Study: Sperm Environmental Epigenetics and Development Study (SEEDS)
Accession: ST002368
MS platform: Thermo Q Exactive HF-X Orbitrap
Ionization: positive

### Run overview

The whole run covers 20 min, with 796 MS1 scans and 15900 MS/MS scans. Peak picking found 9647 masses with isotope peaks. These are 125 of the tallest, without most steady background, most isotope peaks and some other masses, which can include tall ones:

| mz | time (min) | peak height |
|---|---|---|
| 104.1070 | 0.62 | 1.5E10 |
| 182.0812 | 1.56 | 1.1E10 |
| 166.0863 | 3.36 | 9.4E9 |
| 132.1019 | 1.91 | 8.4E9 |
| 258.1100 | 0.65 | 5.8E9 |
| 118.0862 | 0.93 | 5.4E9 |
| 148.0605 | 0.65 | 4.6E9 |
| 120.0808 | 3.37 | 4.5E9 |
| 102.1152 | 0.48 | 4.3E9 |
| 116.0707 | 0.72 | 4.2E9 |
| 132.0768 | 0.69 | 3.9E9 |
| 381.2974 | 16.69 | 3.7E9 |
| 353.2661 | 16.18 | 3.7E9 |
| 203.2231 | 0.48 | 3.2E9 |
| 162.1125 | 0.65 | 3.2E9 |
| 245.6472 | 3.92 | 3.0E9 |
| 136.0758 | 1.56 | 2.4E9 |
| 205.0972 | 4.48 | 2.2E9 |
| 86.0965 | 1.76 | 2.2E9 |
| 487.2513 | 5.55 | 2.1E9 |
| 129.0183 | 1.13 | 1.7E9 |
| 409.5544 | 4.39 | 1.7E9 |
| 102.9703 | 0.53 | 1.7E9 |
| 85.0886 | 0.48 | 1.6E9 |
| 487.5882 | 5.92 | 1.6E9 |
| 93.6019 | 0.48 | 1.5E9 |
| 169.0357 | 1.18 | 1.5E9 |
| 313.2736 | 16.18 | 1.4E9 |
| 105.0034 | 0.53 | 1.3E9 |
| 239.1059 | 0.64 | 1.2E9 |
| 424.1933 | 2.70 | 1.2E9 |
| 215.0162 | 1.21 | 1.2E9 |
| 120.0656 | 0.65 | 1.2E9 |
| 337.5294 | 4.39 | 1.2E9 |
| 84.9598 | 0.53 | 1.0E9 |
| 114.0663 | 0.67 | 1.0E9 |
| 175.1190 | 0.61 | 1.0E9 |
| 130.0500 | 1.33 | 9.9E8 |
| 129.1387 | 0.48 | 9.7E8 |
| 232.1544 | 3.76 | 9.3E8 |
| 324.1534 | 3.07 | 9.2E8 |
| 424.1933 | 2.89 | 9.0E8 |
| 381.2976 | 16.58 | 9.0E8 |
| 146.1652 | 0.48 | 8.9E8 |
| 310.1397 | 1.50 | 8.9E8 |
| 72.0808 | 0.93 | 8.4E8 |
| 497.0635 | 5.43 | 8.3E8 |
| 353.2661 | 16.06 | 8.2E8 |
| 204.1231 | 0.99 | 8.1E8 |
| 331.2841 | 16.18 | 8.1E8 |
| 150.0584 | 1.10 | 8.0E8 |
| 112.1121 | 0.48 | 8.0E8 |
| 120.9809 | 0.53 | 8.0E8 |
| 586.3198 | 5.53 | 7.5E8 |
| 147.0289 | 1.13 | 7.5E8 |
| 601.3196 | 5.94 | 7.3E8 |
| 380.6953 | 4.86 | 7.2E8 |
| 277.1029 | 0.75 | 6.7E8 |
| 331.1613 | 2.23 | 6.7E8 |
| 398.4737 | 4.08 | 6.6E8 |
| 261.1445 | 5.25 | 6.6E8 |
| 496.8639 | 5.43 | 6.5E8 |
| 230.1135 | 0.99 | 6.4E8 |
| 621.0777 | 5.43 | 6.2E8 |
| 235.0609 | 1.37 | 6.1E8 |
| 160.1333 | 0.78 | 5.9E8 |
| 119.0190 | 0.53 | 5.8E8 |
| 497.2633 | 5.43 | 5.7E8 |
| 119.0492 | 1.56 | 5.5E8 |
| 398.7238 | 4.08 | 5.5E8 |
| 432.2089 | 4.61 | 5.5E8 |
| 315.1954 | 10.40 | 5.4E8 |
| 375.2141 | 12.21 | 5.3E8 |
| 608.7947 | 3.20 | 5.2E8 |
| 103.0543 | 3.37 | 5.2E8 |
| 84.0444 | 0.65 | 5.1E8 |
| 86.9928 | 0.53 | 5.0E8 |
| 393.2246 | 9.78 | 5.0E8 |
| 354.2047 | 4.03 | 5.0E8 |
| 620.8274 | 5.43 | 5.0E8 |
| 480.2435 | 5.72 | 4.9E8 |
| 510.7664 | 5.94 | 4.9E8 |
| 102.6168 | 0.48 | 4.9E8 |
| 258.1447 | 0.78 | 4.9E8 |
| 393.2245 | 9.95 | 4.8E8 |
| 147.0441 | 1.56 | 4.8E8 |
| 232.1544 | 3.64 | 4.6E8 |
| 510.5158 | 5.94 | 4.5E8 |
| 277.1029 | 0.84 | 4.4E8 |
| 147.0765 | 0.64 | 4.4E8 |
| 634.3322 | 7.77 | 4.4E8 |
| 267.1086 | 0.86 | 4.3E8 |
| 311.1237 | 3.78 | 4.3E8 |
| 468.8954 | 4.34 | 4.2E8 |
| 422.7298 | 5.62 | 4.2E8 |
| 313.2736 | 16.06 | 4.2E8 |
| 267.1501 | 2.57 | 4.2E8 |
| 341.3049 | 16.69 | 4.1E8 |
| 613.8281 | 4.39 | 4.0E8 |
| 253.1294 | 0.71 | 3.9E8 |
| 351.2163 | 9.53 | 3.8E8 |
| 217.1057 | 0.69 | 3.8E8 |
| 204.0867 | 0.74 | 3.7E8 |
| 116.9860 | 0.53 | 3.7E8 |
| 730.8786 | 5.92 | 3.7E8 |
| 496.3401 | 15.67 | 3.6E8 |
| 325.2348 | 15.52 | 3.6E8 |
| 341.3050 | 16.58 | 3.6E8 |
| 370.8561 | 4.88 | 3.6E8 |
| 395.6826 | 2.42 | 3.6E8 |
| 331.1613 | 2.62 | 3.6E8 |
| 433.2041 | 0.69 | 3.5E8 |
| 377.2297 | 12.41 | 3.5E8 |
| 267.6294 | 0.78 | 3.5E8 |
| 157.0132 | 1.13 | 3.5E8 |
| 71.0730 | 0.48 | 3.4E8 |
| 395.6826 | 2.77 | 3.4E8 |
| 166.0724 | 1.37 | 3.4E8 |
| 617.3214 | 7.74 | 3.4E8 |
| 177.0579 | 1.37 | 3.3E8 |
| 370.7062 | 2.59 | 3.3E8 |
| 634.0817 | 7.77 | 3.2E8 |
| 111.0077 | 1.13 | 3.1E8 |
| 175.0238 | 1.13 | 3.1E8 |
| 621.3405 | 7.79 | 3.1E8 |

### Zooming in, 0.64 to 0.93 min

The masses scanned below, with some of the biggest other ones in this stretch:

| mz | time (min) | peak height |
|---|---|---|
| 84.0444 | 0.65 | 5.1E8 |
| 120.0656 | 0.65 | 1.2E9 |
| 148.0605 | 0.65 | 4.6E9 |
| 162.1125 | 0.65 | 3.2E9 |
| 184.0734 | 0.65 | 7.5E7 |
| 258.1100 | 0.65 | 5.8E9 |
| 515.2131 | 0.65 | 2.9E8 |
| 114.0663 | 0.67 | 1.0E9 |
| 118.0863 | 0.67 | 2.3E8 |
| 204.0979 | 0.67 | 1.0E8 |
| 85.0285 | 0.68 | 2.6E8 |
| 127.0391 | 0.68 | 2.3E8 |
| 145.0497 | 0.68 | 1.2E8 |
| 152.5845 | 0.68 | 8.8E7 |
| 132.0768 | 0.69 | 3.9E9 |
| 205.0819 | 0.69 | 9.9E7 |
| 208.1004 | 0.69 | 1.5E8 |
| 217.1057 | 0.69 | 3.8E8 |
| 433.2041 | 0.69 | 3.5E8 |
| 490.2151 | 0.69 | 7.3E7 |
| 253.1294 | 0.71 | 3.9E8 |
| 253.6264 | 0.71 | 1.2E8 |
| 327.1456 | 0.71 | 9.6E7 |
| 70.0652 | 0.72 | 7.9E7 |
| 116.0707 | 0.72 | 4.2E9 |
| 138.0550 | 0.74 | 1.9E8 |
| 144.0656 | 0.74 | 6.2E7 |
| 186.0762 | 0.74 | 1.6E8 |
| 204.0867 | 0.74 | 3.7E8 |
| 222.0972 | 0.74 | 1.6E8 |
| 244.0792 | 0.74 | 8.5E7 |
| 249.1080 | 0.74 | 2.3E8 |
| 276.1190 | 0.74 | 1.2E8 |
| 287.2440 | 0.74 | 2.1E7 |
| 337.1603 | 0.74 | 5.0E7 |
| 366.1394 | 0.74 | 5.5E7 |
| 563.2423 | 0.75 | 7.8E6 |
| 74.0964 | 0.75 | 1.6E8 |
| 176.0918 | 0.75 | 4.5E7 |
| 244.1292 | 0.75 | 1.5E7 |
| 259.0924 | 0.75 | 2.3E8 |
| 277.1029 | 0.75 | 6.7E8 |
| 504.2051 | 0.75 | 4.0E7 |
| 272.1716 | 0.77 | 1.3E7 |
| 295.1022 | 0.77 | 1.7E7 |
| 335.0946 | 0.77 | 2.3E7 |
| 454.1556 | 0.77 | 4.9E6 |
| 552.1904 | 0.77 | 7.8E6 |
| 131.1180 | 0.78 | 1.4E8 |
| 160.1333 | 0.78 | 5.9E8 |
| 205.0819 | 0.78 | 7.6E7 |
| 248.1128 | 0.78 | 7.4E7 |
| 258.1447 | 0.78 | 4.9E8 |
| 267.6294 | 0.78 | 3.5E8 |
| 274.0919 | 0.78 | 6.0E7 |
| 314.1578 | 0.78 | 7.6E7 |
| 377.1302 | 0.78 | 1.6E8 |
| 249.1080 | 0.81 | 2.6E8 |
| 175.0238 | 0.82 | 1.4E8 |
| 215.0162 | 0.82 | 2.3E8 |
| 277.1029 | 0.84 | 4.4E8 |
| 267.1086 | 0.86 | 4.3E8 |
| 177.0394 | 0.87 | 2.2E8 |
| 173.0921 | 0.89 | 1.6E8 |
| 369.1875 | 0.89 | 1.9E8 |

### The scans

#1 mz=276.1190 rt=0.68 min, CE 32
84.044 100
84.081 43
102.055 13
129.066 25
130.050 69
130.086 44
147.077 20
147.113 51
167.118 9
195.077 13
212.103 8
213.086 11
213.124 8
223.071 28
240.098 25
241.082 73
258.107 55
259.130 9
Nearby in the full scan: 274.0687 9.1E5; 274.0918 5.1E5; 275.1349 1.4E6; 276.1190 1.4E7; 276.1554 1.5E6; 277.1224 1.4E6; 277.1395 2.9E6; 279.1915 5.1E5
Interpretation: Composition C10H18N3O6+; not identified further.
Peaks:
  84.044 = C4H6NO+ (C6H12N2O5 lost)
  84.081 = C5H10N+ (C5H8N2O6 lost)
  102.055 = C4H8NO2+ (C6H10N2O4 lost)
  129.066 = C5H9N2O2+ (C5H9NO4 lost)
  130.050 = C5H8NO3+ (C5H10N2O3 lost)
  130.086 = C6H12NO2+ (C4H6N2O4 lost)
  147.077 = C5H11N2O3+ (C5H7NO3 lost)
  147.113 = C6H15N2O2+ (C4H3NO4 lost)
  167.118 = C9H15N2O+ (CH3NO5 lost)
  195.077 = C9H11N2O3+
  212.103 = C9H14N3O3+ (CH2O2 + H2O lost)
  223.071 = C10H11N2O4+ (2 H2O + NH3 lost)
  240.098 = C10H14N3O4+ (2 H2O lost)
  241.082 = C10H13N2O5+ (H2O + NH3 lost)

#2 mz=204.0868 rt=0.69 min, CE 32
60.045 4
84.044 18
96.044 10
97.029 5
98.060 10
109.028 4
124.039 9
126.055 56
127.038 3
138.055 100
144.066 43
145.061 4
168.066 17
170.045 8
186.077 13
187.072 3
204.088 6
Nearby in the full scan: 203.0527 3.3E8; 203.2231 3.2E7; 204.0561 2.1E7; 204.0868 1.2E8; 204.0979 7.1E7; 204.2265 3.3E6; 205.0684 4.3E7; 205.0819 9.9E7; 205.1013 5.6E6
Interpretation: Composition C8H14NO5+; not identified further. Class: Organooxygen compounds.
Peaks:
  84.044 = C4H6NO+ (C4H8O4 lost)
  96.044 = C5H6NO+ (C3H8O4 lost)
  97.029 = C5H5O2+ (C3H9NO3 lost)
  98.060 = C5H8NO+ (C3H6O4 lost)
  124.039 = C6H6NO2+
  126.055 = C6H8NO2+ (C2H6O3 lost)
  138.055 = C7H8NO2+
  144.066 = C6H10NO3+ (C2H4O2 lost)
  168.066 = C8H10NO3+ (2 H2O lost)
  170.045 = C7H8NO4+
  186.077 = C8H12NO4+ (H2O lost)
  204.088 = C8H14NO5+ (precursor)

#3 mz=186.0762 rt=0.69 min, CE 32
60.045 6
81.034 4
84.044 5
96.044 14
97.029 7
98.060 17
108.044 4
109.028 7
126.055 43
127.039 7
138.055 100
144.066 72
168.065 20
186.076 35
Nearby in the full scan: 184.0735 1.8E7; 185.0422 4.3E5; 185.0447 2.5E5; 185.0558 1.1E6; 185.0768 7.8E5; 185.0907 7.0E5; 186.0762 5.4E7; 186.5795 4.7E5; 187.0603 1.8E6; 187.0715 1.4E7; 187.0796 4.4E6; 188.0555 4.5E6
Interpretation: Composition C8H12NO4+; not identified further. May be an in-source fragment.
Peaks:
  60.045 = C2H6NO+ (C6H6O3 lost)
  84.044 = C4H6NO+ (C4H6O3 lost)
  96.044 = C5H6NO+ (C3H6O3 lost)
  97.029 = C5H5O2+ (C3H7NO2 lost)
  98.060 = C5H8NO+ (C3H4O3 lost)
  109.028 = C6H5O2+ (C2H7NO2 lost)
  126.055 = C6H8NO2+ (C2H4O2 lost)
  127.039 = C6H7O3+ (C2H5NO lost)
  138.055 = C7H8NO2+ (CH4O2 lost)
  144.066 = C6H10NO3+ (C2H2O lost)
  168.065 = C8H10NO3+ (H2O lost)
  186.076 = C8H12NO4+ (precursor)

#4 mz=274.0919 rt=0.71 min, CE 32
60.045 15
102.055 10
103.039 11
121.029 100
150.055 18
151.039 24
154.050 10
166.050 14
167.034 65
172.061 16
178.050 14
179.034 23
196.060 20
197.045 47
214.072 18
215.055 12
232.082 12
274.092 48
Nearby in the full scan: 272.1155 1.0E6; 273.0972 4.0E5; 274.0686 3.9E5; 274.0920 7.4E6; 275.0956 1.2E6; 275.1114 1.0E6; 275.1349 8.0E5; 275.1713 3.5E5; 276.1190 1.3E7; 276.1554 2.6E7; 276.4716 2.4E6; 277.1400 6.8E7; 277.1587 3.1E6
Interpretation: Composition C11H16NO7+; not identified further. Class: Organooxygen compounds.
Peaks:
  60.045 = C2H6NO+
  102.055 = C4H8NO2+ (C7H8O5 lost)
  103.039 = C4H7O3+ (C7H9NO4 lost)
  121.029 = C7H5O2+ (C4H11NO5 lost)
  150.055 = C8H8NO2+ (C3H8O5 lost)
  151.039 = C8H7O3+ (C3H9NO4 lost)
  154.050 = C7H8NO3+ (C4H8O4 lost)
  166.050 = C8H8NO3+ (C3H8O4 lost)
  167.034 = C8H7O4+ (C3H9NO3 lost)
  172.061 = C7H10NO4+ (C4H6O3 lost)
  178.050 = C9H8NO3+
  179.034 = C9H7O4+
  196.060 = C9H10NO4+ (C2H6O3 lost)
  197.045 = C9H9O5+ (C2H7NO2 lost)
  214.072 = C9H12NO5+ (C2H4O2 lost)
  215.055 = C9H11O6+ (C2H5NO lost)
  232.082 = C9H14NO6+ (C2H2O lost)
  274.092 = C11H16NO7+ (precursor)

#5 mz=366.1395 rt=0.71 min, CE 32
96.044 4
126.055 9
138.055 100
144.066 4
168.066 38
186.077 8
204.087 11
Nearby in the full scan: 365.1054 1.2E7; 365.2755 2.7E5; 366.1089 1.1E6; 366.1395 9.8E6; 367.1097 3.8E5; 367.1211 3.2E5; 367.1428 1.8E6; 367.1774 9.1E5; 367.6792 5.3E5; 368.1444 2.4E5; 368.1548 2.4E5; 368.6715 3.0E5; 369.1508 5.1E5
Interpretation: Composition C14H24NO10+; not identified further. Class: Organooxygen compounds.
Peaks:
  126.055 = C6H8NO2+
  138.055 = C7H8NO2+
  168.066 = C8H10NO3+ (C6H14O7 lost)
  186.077 = C8H12NO4+ (C6H12O6 lost)
  204.087 = C8H14NO5+ (C6H10O5 lost)

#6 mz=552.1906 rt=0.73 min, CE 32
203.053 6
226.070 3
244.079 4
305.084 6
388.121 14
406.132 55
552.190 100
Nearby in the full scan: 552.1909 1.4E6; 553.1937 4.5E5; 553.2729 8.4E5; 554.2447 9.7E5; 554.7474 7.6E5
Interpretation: Ion C20H35NNaO15+, likely [M+Na]+ of C20H35NO15; structure open. Class: Organooxygen compounds.
Structure candidates for C20H35NO15 [M+Na]+, most likely first:
  6% Glycan Le-X Trisaccharide, CC(=O)NC1C(O)OC(CO)C(OC2OC(CO)C(O)C(O)C2O)C1OC1OC(C)C(O)C(O)C1O
  4% CC(=O)NC(C=O)C(OC1OC(CO)C(O)C(O)C1O)C(OC1OC(C)C(O)C(O)C1O)C(O)CO
  90% something else
Peaks:
  203.053 = C6H12NaO6+
  244.079 = C8H15NNaO6+
  305.084 = C10H18NaO9+
  388.121 = C14H23NNaO10+ (C6H12O5 lost)
  406.132 = C14H25NNaO11+ (C6H10O4 lost)
  552.190 = C20H35NNaO15+ (precursor)

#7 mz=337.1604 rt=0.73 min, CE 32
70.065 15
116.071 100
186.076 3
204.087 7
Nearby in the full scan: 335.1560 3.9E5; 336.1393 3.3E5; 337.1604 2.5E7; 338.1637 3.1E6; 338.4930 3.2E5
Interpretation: Tentative composition C13H25N2O8+.
Structure candidates for C13H24N2O8 [M+H]+, most likely first:
  43% CC(=O)NC1C(O)OC(CO)C(O)C1OC(C)CNCC(=O)O
  57% something else
Peaks:
  70.065 = C4H8N+
  116.071 = C5H10NO2+
  204.087 = C8H14NO5+ (C5H11NO3 lost)

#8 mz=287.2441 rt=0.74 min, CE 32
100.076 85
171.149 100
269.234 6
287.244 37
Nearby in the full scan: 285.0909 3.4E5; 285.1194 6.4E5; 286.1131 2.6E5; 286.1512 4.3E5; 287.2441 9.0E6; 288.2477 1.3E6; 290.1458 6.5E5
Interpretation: Composition C14H31N4O2+; not identified further. Class: Carboximidic acids and derivatives.
Peaks:
  100.076 = C5H10NO+ (C9H21N3O lost)
  171.149 = C9H19N2O+ (C5H12N2O lost)
  269.234 = C14H29N4O+ (H2O lost)
  287.244 = C14H31N4O2+ (precursor)

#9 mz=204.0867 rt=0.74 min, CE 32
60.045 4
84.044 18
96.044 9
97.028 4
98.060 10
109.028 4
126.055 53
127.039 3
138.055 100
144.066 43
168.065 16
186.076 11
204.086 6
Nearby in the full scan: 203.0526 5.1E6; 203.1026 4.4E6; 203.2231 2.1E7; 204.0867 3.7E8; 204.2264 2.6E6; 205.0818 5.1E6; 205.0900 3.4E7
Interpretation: Composition C8H14NO5+; not identified further.
Peaks:
  84.044 = C4H6NO+ (C4H8O4 lost)
  96.044 = C5H6NO+ (C3H8O4 lost)
  98.060 = C5H8NO+ (C3H6O4 lost)
  126.055 = C6H8NO2+ (C2H6O3 lost)
  138.055 = C7H8NO2+
  144.066 = C6H10NO3+ (C2H4O2 lost)
  168.065 = C8H10NO3+ (2 H2O lost)
  186.076 = C8H12NO4+ (H2O lost)
  204.086 = C8H14NO5+ (precursor)

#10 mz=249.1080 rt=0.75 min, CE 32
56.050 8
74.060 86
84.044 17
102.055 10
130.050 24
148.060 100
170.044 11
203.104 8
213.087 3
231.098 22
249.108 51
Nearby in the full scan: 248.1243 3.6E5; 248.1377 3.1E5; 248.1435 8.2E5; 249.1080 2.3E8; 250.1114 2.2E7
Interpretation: Composition C9H17N2O6+; not identified further. Class: Carboxylic acids and derivatives.
Peaks:
  56.050 = C3H6N+ (C6H11NO6 lost)
  74.060 = C3H8NO+ (C6H9NO5 lost)
  84.044 = C4H6NO+ (C5H11NO5 lost)
  102.055 = C4H8NO2+ (C5H9NO4 lost)
  130.050 = C5H8NO3+ (C4H9NO3 lost)
  148.060 = C5H10NO4+ (C4H7NO2 lost)
  170.044 = C7H8NO4+
  231.098 = C9H15N2O5+ (H2O lost)
  249.108 = C9H17N2O6+ (precursor)

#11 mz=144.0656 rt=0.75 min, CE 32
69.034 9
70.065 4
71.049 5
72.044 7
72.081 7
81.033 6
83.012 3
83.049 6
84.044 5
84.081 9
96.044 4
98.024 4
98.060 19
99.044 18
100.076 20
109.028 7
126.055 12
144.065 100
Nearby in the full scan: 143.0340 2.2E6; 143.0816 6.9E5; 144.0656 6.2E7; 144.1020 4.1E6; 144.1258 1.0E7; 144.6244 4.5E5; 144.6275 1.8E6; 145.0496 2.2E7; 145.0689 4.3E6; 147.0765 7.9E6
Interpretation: Comes out with scan 3, which has this ion among its fragments, so it may be a piece broken off in the ion source. Going by this scan only: Composition C6H10NO3+; not identified further. May be an in-source fragment.
Peaks:
  69.034 = C4H5O+ (C2H5NO2 lost)
  70.065 = C4H8N+ (C2H2O3 lost)
  71.049 = C4H7O+ (C2H3NO2 lost)
  72.044 = C3H6NO+ (C3H4O2 lost)
  72.081 = C4H10N+ (C2O3 lost)
  81.033 = C5H5O+ (CH5NO2 lost)
  83.012 = C4H3O2+ (C2H7NO lost)
  83.049 = C5H7O+ (CH3NO2 lost)
  84.044 = C4H6NO+ (C2H4O2 lost)
  96.044 = C5H6NO+ (CH4O2 lost)
  98.024 = C4H4NO2+ (C2H6O lost)
  98.060 = C5H8NO+ (CH2O2 lost)
  99.044 = C5H7O2+ (CH3NO lost)
  100.076 = C5H10NO+ (CO2 lost)
  109.028 = C6H5O2+ (H2O + NH3 lost)
  126.055 = C6H8NO2+ (H2O lost)
  144.065 = C6H10NO3+ (precursor)

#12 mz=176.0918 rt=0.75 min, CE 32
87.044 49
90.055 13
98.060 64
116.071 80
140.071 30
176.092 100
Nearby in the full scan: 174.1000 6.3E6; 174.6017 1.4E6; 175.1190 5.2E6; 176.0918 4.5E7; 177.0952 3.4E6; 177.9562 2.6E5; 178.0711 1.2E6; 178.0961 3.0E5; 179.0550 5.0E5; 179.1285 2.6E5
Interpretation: Likely Spermidic acid, O=C(O)CCCNCCC(=O)O (C7H13NO4, [M+H]+). Class: Carboxylic acids and derivatives.
Structure candidates for C7H13NO4 [M+H]+, most likely first:
  71% Spermidic acid, O=C(O)CCCNCCC(=O)O
  29% something else
Peaks:
  87.044 = C4H7O2+ (piece *CCCC(=O)O)
  90.055 = C3H8NO2+ (C4H6O2 lost)
  98.060 = C5H8NO+ (C2H6O3 lost)
  116.071 = C5H10NO2+ (C2H4O2 lost)
  140.071 = C7H10NO2+ (2 H2O lost)
  176.092 = C7H14NO4+ (precursor)

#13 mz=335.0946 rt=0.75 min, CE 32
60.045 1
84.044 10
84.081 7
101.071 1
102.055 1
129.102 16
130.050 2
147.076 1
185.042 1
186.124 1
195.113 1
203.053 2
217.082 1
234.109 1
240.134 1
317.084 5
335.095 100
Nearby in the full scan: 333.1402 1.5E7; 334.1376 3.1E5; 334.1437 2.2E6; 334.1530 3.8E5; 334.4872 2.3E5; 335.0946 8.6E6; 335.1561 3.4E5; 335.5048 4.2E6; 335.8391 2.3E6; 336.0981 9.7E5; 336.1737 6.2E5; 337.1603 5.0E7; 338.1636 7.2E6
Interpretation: Mass differences fit H2O to 317.084, C5H8O4 to 203.053. Candidate ion formulas, none certain: C9H15N6O8+ 0.60. The first would be C9H14N6O8 as [M+H]+. Under C9H15N6O8+: peaks explained: 317.084 C9H13N6O7+, 147.076 C5H11N2O3+, 130.050 C5H8NO3+, 129.102 C6H13N2O+, 102.055 C4H8NO2+, 101.071 C4H9N2O+, 84.081 C5H10N+, 84.044 C4H6NO+, 60.045 C2H6NO+.

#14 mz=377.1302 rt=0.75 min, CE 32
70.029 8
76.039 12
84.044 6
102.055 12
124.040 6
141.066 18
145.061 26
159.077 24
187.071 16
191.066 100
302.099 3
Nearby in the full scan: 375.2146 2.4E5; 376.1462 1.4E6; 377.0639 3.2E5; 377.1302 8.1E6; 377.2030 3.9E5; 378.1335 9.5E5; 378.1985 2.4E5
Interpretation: Ion C13H21N4O9+, likely [M+H]+ of C13H20N4O9; structure open.
Structure candidates for C13H20N4O9 [M+H]+, most likely first:
  11% NCC(=O)NC(CCC(=O)O)C(=O)NC(CC(=O)O)C(=O)NCC(=O)O (in silico)
  89% something else
Peaks:
  70.029 = C3H4NO+
  76.039 = C2H6NO2+
  84.044 = C4H6NO+
  102.055 = C4H8NO2+
  124.040 = C6H6NO2+
  141.066 = C6H9N2O2+
  145.061 = C5H9N2O3+
  159.077 = C6H11N2O3+
  187.071 = C7H11N2O4+ (C6H10N2O5 lost)
  191.066 = C6H11N2O5+ (C7H10N2O4 lost)

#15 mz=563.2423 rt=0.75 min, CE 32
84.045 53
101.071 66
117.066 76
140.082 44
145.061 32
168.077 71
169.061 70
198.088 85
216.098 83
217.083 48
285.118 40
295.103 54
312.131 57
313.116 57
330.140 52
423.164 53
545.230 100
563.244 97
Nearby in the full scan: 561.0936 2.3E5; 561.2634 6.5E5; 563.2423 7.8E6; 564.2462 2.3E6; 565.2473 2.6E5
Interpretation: Small ions: 169.061 C7H9N2O3+, 168.077 C7H10N3O2+, 145.061 C5H9N2O3+, 140.082 C6H10N3O+, 117.066 C4H9N2O2+, 101.071 C4H9N2O+, 84.045 C4H6NO+.

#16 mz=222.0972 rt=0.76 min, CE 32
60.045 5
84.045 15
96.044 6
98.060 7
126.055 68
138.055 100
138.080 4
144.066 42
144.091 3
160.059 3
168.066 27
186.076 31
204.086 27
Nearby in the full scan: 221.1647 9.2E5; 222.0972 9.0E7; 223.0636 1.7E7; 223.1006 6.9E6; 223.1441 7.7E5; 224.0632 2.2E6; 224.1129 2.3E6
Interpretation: Putatively N-acetylglucosamine (C8H15NO6, [M+H]+): CC(O)=NC1C(O)OC(CO)C(O)C1O Could also be N-Acetyl-D-Mannosamine (CC(O)=NC(C=O)C(O)C(O)C(O)CO).
Peaks:
  60.045 = C2H6NO+ (C6H10O5 lost)
  84.045 = C4H6NO+ (C4H10O5 lost)
  96.044 = C5H6NO+
  98.060 = C5H8NO+ (C3H8O5 lost)
  126.055 = C6H8NO2+
  138.055 = C7H8NO2+
  144.066 = C6H10NO3+ (C2H6O3 lost)
  168.066 = C8H10NO3+ (3 H2O lost)
  186.076 = C8H12NO4+ (2 H2O lost)
  204.086 = C8H14NO5+ (H2O lost)

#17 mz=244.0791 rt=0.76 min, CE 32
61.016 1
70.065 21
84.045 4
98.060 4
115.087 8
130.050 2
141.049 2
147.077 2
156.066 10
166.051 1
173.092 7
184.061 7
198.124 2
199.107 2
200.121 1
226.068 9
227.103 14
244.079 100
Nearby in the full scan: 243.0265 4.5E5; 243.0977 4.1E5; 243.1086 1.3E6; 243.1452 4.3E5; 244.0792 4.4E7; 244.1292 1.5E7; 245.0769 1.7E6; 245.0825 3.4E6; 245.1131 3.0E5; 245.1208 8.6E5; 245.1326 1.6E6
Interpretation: Elutes with scan 16, and together they fit one molecule, C8H15NO6, as [M+H]+ there and [M+Na]+ here. The ion is then C8H15NNaO6+.
Structure candidates for C8H15NO6 [M+Na]+, most likely first:
  10% N-Acetyl-D-Mannosamine, CC(=O)NC(C=O)C(O)C(O)C(O)CO
  6% N-acetylglucosamine, CC(=O)NC1C(O)OC(CO)C(O)C1O
  84% something else
Peaks:
  70.065 = C4H8N+ (C4H7NaO6 lost)
  84.045 = C4H6NO+ (C4H9NaO5 lost)
  98.060 = C5H8NO+ (C3H7NaO5 lost)
  130.050 = C5H8NO3+ (C3H7NaO3 lost)
  156.066 = C7H10NO3+
  184.061 = C8H10NO4+
  226.068 = C8H13NNaO5+ (H2O lost)
  244.079 = C8H15NNaO6+ (precursor)

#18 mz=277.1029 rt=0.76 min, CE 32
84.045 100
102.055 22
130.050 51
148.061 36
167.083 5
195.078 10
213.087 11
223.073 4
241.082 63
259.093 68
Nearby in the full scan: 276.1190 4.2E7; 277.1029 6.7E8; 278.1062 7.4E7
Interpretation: Composition C10H17N2O7+; not identified further.
Peaks:
  84.045 = C4H6NO+ (C6H11NO6 lost)
  102.055 = C4H8NO2+ (C6H9NO5 lost)
  130.050 = C5H8NO3+ (C5H9NO4 lost)
  148.061 = C5H10NO4+ (C5H7NO3 lost)
  213.087 = C9H13N2O4+ (CH2O2 + H2O lost)
  241.082 = C10H13N2O5+ (2 H2O lost)
  259.093 = C10H15N2O6+ (H2O lost)

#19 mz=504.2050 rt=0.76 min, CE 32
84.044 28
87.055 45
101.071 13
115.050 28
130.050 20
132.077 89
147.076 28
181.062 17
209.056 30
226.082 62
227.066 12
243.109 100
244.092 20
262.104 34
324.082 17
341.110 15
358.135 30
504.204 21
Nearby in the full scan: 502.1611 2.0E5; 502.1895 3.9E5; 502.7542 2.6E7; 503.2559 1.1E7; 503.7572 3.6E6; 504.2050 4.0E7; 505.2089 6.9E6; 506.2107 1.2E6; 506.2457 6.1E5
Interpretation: Ion C18H30N7O10+, likely [M+H]+ of C18H29N7O10; structure open. Class: Polypeptides.
Structure candidates for C18H29N7O10 [M+H]+, most likely first:
  21% NC(=O)CCC(NC(=O)C(CC(=O)O)NC(=O)C(CCC(N)=O)NC(=O)C(N)CC(N)=O)C(=O)O (in silico)
  79% something else
Peaks:
  84.044 = C4H6NO+
  87.055 = C3H7N2O+
  101.071 = C4H9N2O+
  115.050 = C4H7N2O2+
  130.050 = C5H8NO3+
  132.077 = C4H10N3O2+
  147.076 = C5H11N2O3+
  181.062 = C8H9N2O3+
  209.056 = C9H9N2O4+
  226.082 = C9H12N3O4+
  227.066 = C9H11N2O5+
  243.109 = C9H15N4O4+
  244.092 = C9H14N3O5+
  262.104 = C9H16N3O6+
  324.082 = C13H14N3O7+ (C5H16N4O3 lost)
  341.110 = C13H17N4O7+ (C5H13N3O3 lost)
  358.135 = C13H20N5O7+ (C5H10N2O3 lost)
  504.204 = C18H30N7O10+ (precursor)

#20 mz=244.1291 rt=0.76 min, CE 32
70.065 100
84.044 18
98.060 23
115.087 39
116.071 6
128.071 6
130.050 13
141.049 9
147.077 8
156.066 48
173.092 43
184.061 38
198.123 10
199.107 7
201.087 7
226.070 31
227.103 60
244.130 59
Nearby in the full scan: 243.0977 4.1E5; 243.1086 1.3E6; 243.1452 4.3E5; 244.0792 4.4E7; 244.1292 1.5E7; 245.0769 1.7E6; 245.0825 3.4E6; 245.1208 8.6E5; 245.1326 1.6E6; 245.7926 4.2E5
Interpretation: Composition C10H18N3O4+; not identified further.
Peaks:
  70.065 = C4H8N+ (C6H10N2O4 lost)
  84.044 = C4H6NO+ (C6H12N2O3 lost)
  98.060 = C5H8NO+ (C5H10N2O3 lost)
  115.087 = C5H11N2O+ (C5H7NO3 lost)
  116.071 = C5H10NO2+ (C5H8N2O2 lost)
  128.071 = C6H10NO2+ (C4H8N2O2 lost)
  130.050 = C5H8NO3+ (C5H10N2O lost)
  147.077 = C5H11N2O3+ (C5H7NO lost)
  156.066 = C7H10NO3+ (C3H8N2O lost)
  173.092 = C7H13N2O3+ (C3H5NO lost)
  184.061 = C8H10NO4+ (C2H8N2 lost)
  198.123 = C9H16N3O2+ (CH2O2 lost)
  199.107 = C9H15N2O3+ (CH3NO lost)
  201.087 = C8H13N2O4+ (C2H5N lost)
  227.103 = C10H15N2O4+ (NH3 lost)
  244.130 = C10H18N3O4+ (precursor)

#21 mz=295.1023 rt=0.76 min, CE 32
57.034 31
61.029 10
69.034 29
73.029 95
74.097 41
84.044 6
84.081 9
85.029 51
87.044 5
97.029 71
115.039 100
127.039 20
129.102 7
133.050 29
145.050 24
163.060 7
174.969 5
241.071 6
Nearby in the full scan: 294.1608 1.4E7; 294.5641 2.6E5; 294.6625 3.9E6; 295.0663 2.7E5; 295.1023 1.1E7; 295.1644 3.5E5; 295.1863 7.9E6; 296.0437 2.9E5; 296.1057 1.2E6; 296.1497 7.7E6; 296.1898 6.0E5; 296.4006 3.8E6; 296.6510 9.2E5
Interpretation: Composition C11H19O9+; not identified further.
Structure candidates for C11H20O10 [M+H-H2O]+, most likely first:
  15% Vicianose, OC1COC(OCC2OC(O)C(O)C(O)C2O)C(O)C1O
  3% O=CC(O)C(O)C(O)COC1OC(CO)C(O)C(O)C1O
  82% something else
Peaks:
  57.034 = C3H5O+
  61.029 = C2H5O2+
  69.034 = C4H5O+
  73.029 = C3H5O2+
  85.029 = C4H5O2+
  87.044 = C4H7O2+
  97.029 = C5H5O2+ (C6H14O7 lost)
  115.039 = C5H7O3+ (C6H12O6 lost)
  127.039 = C6H7O3+ (C5H12O6 lost)
  133.050 = C5H9O4+ (C6H10O5 lost)
  145.050 = C6H9O4+ (C5H10O5 lost)
  163.060 = C6H11O5+ (C5H8O4 lost)
  241.071 = C11H13O6+ (3 H2O lost)

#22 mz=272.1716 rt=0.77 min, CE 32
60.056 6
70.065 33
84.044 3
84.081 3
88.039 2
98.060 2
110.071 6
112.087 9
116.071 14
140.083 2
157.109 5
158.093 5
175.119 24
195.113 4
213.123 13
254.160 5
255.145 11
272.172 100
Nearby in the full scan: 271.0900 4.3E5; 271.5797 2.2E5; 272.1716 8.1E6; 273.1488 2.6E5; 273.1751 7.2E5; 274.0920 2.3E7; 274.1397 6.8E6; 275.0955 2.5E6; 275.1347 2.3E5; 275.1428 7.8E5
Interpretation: [M+H]+ of Prolylarginine (C11H21N5O3); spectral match. O=C(NC(CCCNC(=N)N)C(=O)O)C1CCCN1.
Peaks:
  70.065 = C4H8N+ pyrrolinium (proline/pyrrolidine immonium)
  84.044 = C4H6NO+ (C7H16N4O2 lost)
  84.081 = C5H10N+ (C6H12N4O3 lost)
  98.060 = C5H8NO+ (piece *C(=O)C1CCCN1)
  110.071 = C5H8N3+ (C6H14N2O3 lost)
  112.087 = C5H10N3+ (C6H12N2O3 lost)
  116.071 = C5H10NO2+ (C6H12N4O lost)
  140.083 = C6H10N3O+ (C5H12N2O2 lost)
  157.109 = C6H13N4O+ (C5H9NO2 lost)
  158.093 = C6H12N3O2+ (piece *C(CCCNC(=N)N)C(=O)O)
  175.119 = C6H15N4O2+ (piece *NC(CCCNC(=N)N)C(=O)O)
  195.113 = C10H15N2O2+ (CH7N3O lost)
  213.123 = C10H17N2O3+ (piece *CCCC(NC(=O)C1CCCN1)C(=O)O)
  254.160 = C11H20N5O2+ (H2O lost)
  255.145 = C11H19N4O3+ (NH3 lost)
  272.172 = C11H22N5O3+ (precursor)

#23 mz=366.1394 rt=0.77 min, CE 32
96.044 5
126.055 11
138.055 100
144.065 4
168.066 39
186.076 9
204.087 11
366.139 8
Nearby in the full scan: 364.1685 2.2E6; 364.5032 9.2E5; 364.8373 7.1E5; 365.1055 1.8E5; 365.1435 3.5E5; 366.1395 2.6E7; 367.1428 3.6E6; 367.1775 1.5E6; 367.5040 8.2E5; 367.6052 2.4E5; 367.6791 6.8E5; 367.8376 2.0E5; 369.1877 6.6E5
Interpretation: Composition C14H24NO10+; not identified further. Class: Organooxygen compounds.
Peaks:
  96.044 = C5H6NO+
  126.055 = C6H8NO2+
  138.055 = C7H8NO2+
  168.066 = C8H10NO3+ (C6H14O7 lost)
  186.076 = C8H12NO4+ (C6H12O6 lost)
  204.087 = C8H14NO5+ (C6H10O5 lost)
  366.139 = C14H24NO10+ (precursor)

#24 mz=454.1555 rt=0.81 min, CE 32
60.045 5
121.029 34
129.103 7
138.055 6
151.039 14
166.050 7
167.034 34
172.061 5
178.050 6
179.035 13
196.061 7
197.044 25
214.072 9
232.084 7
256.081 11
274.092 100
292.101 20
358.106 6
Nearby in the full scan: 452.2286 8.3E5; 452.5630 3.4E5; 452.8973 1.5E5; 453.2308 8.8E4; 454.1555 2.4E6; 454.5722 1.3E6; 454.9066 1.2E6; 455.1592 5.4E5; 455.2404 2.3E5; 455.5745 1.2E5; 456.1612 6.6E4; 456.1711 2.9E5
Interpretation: Composition C17H28NO13+; not identified further.
Peaks:
  60.045 = C2H6NO+
  121.029 = C7H5O2+
  138.055 = C7H8NO2+
  151.039 = C8H7O3+
  166.050 = C8H8NO3+
  167.034 = C8H7O4+
  172.061 = C7H10NO4+
  178.050 = C9H8NO3+
  179.035 = C9H7O4+
  196.061 = C9H10NO4+
  197.044 = C9H9O5+
  214.072 = C9H12NO5+
  256.081 = C11H14NO6+ (C6H14O7 lost)
  274.092 = C11H16NO7+ (C6H12O6 lost)

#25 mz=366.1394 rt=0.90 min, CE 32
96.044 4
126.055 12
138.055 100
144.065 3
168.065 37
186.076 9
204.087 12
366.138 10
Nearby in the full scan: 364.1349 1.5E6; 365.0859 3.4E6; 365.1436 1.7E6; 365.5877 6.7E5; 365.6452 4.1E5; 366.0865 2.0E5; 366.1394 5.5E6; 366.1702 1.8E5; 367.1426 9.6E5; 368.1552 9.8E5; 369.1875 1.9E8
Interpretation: Composition C14H24NO10+; not identified further. Class: Organooxygen compounds.
Peaks:
  96.044 = C5H6NO+
  126.055 = C6H8NO2+
  138.055 = C7H8NO2+
  168.065 = C8H10NO3+ (C6H14O7 lost)
  186.076 = C8H12NO4+ (C6H12O6 lost)
  204.087 = C8H14NO5+ (C6H10O5 lost)
  366.138 = C14H24NO10+ (precursor)

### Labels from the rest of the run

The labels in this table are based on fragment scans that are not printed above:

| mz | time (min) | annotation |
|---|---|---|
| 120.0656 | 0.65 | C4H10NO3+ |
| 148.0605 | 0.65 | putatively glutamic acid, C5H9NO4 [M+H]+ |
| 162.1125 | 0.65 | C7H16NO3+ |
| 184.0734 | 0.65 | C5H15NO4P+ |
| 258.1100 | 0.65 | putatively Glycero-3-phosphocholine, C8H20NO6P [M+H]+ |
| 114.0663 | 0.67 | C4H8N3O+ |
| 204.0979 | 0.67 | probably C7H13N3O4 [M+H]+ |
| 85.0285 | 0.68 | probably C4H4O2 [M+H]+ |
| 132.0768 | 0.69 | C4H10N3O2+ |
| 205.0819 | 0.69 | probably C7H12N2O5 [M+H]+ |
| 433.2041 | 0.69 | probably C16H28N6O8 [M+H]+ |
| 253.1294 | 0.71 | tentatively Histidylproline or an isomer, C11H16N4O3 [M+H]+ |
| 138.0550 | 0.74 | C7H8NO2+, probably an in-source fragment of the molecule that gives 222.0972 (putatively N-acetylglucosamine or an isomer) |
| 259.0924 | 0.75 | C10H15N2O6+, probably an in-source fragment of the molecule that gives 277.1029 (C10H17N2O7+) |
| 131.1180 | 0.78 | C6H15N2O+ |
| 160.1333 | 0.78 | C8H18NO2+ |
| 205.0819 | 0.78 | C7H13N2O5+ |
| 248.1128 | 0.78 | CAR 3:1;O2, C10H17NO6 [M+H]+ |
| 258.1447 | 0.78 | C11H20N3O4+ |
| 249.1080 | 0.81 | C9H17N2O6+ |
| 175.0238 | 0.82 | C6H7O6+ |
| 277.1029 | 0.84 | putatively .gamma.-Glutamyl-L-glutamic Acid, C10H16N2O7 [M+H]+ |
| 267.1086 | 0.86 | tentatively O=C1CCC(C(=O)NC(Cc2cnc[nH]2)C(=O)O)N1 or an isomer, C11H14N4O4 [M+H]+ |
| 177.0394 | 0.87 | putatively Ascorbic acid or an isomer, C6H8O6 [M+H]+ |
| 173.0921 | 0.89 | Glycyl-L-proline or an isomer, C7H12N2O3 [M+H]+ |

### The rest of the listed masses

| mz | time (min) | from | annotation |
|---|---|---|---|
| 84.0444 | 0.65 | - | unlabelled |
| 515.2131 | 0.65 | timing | probably [2M+H]+ of the molecule that gives 258.1100 (putatively Glycero-3-phosphocholine) |
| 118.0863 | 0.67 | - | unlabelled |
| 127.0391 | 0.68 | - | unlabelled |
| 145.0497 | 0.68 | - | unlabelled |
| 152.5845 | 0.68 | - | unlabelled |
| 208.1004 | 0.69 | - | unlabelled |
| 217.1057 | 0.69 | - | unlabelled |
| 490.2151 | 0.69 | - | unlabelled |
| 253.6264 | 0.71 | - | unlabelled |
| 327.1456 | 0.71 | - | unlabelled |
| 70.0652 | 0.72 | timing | probably an in-source fragment of the molecule that gives 337.1603 (tentatively C13H25N2O8+) |
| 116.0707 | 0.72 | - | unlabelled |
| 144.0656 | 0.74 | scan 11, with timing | C6H10NO3+, probably an in-source fragment of the molecule that gives 222.0972 (putatively N-acetylglucosamine or an isomer) |
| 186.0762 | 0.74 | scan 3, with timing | probably [M+H-2H2O]+ of the molecule that gives 222.0972 (putatively N-acetylglucosamine or an isomer) |
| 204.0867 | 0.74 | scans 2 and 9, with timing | probably [M+H-H2O]+ of the molecule that gives 222.0972 (putatively N-acetylglucosamine or an isomer) |
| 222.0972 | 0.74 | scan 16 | putatively N-acetylglucosamine or an isomer, C8H15NO6 [M+H]+ |
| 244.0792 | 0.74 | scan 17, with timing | probably [M+Na]+ of the molecule that gives 222.0972 (putatively N-acetylglucosamine or an isomer) |
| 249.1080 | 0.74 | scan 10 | C9H17N2O6+ |
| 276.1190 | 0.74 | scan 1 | C10H18N3O6+ |
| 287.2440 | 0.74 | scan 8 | C14H31N4O2+ |
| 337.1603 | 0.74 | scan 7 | tentatively C13H25N2O8+ |
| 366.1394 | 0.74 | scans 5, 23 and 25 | C14H24NO10+ |
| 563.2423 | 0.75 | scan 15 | unlabelled |
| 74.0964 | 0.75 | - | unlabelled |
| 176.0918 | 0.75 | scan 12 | likely Spermidic acid, C7H13NO4 [M+H]+ |
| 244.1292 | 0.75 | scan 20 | C10H18N3O4+ |
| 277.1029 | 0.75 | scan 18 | C10H17N2O7+ |
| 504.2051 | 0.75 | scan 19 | probably C18H29N7O10 [M+H]+ |
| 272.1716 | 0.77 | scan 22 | putatively Prolylarginine, C11H21N5O3 [M+H]+ |
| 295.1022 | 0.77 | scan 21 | C11H19O9+ |
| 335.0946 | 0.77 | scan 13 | unlabelled |
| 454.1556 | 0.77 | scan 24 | C17H28NO13+ |
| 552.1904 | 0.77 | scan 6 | probably C20H35NO15 [M+Na]+ |
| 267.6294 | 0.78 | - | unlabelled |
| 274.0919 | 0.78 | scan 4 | C11H16NO7+ |
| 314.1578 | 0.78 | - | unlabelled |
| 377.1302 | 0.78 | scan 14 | probably C13H20N4O9 [M+H]+ |
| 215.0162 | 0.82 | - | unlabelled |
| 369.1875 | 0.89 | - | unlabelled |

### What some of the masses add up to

- At 0.65 min, 2 masses probably come from one molecule, putatively Glycero-3-phosphocholine (C8H20NO6P): 258.1100 [M+H]+ and 515.2131 [2M+H]+.
- At 0.74 min, 6 masses probably come from one molecule, putatively N-acetylglucosamine or an isomer (C8H15NO6): 222.0972 [M+H]+, 244.0792 [M+Na]+, 204.0867 [M+H-H2O]+, 186.0762 [M+H-2H2O]+, 138.0550 fragment and 144.0656 fragment.